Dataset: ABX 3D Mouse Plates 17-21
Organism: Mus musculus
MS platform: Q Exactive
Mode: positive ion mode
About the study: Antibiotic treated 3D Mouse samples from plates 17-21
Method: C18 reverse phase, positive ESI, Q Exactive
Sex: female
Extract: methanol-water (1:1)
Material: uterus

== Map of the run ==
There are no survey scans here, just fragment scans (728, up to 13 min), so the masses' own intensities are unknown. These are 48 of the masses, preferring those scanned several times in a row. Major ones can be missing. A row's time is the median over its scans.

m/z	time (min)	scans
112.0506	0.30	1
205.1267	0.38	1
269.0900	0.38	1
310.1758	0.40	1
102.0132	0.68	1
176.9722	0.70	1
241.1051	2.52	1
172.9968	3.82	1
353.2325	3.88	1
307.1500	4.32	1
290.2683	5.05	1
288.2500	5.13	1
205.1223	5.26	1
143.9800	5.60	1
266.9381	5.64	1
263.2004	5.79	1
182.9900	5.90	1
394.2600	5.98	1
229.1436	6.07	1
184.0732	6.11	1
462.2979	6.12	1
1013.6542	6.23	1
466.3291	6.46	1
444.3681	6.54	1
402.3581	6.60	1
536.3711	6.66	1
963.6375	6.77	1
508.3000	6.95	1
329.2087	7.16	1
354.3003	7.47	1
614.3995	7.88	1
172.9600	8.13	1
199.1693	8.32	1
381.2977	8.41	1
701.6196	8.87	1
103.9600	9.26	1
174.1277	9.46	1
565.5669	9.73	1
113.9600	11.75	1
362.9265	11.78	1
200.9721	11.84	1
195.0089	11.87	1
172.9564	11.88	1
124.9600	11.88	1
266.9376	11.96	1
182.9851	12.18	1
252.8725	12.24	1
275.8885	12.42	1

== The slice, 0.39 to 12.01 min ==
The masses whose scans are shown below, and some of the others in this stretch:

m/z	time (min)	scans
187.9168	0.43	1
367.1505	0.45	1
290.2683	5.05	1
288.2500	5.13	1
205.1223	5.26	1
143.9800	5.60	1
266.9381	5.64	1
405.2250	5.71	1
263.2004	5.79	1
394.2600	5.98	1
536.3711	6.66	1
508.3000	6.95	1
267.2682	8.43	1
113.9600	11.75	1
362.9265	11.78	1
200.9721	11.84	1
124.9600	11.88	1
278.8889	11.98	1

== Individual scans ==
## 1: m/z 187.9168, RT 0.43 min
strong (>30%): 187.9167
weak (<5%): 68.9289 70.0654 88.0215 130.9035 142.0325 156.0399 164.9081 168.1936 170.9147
Reads as inorganic or metal-containing ion. This scan alone may not settle the call.

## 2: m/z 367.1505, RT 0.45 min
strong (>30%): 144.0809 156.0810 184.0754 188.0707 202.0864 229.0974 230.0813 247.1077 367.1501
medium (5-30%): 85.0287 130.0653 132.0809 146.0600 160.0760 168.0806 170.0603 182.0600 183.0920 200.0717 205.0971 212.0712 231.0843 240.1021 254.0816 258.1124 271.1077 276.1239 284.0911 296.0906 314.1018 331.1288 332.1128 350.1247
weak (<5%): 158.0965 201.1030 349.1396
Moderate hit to 1-beta-D-Glucopyranosyl-L-tryptophan, NC(Cc1cn(C2OC(CO)C(O)C(O)C2O)c2ccccc12)C(=O)O; C17H22N2O7 as [M+H]+. The formula is firmer than the structure.
Assigned peaks:
85.0287 C4H5O2+
130.0653 C9H8N+
132.0809 C9H10N+
144.0809 C10H10N+
146.0600 C9H8NO+
156.0810 C11H10N+
158.0965 C11H12N+
160.0760 C10H10NO+
168.0806 C12H10N+ loss of C5H13NO7
170.0603 C11H8NO+ loss of C6H15NO6
182.0600 C12H8NO+
183.0920 C12H11N2+ loss of C5H12O7
184.0754 C12H10NO+ loss of C5H13NO6
188.0707 C11H10NO2+ loss of C6H13NO5
200.0717 C12H10NO2+ loss of C5H13NO5
202.0864 C12H12NO2+ loss of C5H11NO5
229.0974 C13H13N2O2+ loss of C4H10O5
230.0813 C13H12NO3+ loss of C4H11NO4
240.1021 C15H14NO2+
258.1124 C15H16NO3+ loss of C2H7NO4
276.1239 C15H18NO4+ loss of C2H5NO3
314.1018 C17H16NO5+ loss of 2 H2O + NH3
332.1128 C17H18NO6+ loss of H2O + NH3
367.1501 C17H23N2O7+ precursor

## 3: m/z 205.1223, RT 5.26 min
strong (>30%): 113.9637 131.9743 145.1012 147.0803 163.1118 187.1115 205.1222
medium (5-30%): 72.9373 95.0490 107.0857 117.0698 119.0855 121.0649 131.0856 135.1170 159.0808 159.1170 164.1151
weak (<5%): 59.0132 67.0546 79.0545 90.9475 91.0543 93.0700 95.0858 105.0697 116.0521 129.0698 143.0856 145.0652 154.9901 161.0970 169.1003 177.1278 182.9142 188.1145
Ion formula C13H17O2+; adduct and structure open.
Assigned peaks:
67.0546 C5H7+ loss of C8H10O2
79.0545 C6H7+ loss of C7H10O2
91.0543 C7H7+ loss of C6H10O2
93.0700 C7H9+ loss of C6H8O2
95.0490 C6H7O+ loss of C7H10O
105.0697 C8H9+ loss of C5H8O2
107.0857 C8H11+ loss of C5H6O2
117.0698 C9H9+ loss of C4H8O2
119.0855 C9H11+ loss of C4H6O2
121.0649 C8H9O+ loss of C5H8O
131.0856 C10H11+ loss of C3H6O2
135.1170 C10H15+ loss of C3H2O2
143.0856 C11H11+ loss of C2H6O2
145.1012 C11H13+ loss of C2H4O2
147.0803 C10H11O+ loss of C3H6O
159.0808 C11H11O+ loss of C2H6O
159.1170 C12H15+ loss of CH2O2
163.1118 C11H15O+ loss of C2H2O
187.1115 C13H15O+ loss of H2O
205.1222 C13H17O2+ precursor

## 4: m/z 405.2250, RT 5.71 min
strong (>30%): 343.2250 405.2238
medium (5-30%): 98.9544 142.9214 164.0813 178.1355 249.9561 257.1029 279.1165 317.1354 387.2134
Ion formula C21H34NaO6+; adduct and structure open.
Assigned peaks:
257.1029 C12H17O6+ loss of C9H17Na
317.1354 C16H22NaO5+ loss of C5H12O
343.2250 C20H32NaO3+ loss of CH2O3
387.2134 C21H32NaO5+ loss of H2O
405.2238 C21H34NaO6+ precursor

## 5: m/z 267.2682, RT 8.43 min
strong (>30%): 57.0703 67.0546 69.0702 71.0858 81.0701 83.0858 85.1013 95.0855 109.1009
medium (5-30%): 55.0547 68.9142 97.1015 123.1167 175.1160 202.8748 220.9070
Ion formula C18H35O+; adduct and structure open. Class: Fatty Acyls.
Assigned peaks:
55.0547 C4H7+
57.0703 C4H9+
67.0546 C5H7+
69.0702 C5H9+ loss of C13H26O
71.0858 C5H11+ loss of C13H24O
81.0701 C6H9+ loss of C12H26O
83.0858 C6H11+ loss of C12H24O
85.1013 C6H13+ loss of C12H22O
95.0855 C7H11+ loss of C11H24O
97.1015 C7H13+ loss of C11H22O
109.1009 C8H13+ loss of C10H22O
123.1167 C9H15+ loss of C9H20O

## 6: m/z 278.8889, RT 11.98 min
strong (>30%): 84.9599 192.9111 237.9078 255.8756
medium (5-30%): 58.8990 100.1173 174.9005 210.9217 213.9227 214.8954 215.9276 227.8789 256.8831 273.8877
Reads as inorganic or metal-containing ion.

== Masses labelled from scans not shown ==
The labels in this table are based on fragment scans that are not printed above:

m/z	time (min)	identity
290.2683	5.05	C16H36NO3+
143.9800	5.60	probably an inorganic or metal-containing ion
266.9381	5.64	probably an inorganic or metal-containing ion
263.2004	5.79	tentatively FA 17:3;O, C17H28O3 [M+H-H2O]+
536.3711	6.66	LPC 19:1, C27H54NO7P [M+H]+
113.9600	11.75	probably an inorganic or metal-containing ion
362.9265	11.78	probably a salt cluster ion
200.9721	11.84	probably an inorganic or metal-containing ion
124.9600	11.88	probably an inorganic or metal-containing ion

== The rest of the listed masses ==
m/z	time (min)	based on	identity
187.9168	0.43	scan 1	probably an inorganic or metal-containing ion
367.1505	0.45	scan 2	tentatively 1-beta-D-Glucopyranosyl-L-tryptophan or an isomer, C17H22N2O7 [M+H]+
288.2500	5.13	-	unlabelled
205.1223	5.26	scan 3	C13H17O2+
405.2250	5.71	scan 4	C21H34NaO6+
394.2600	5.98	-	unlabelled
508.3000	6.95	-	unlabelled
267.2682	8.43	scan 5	C18H35O+
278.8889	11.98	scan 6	probably an inorganic or metal-containing ion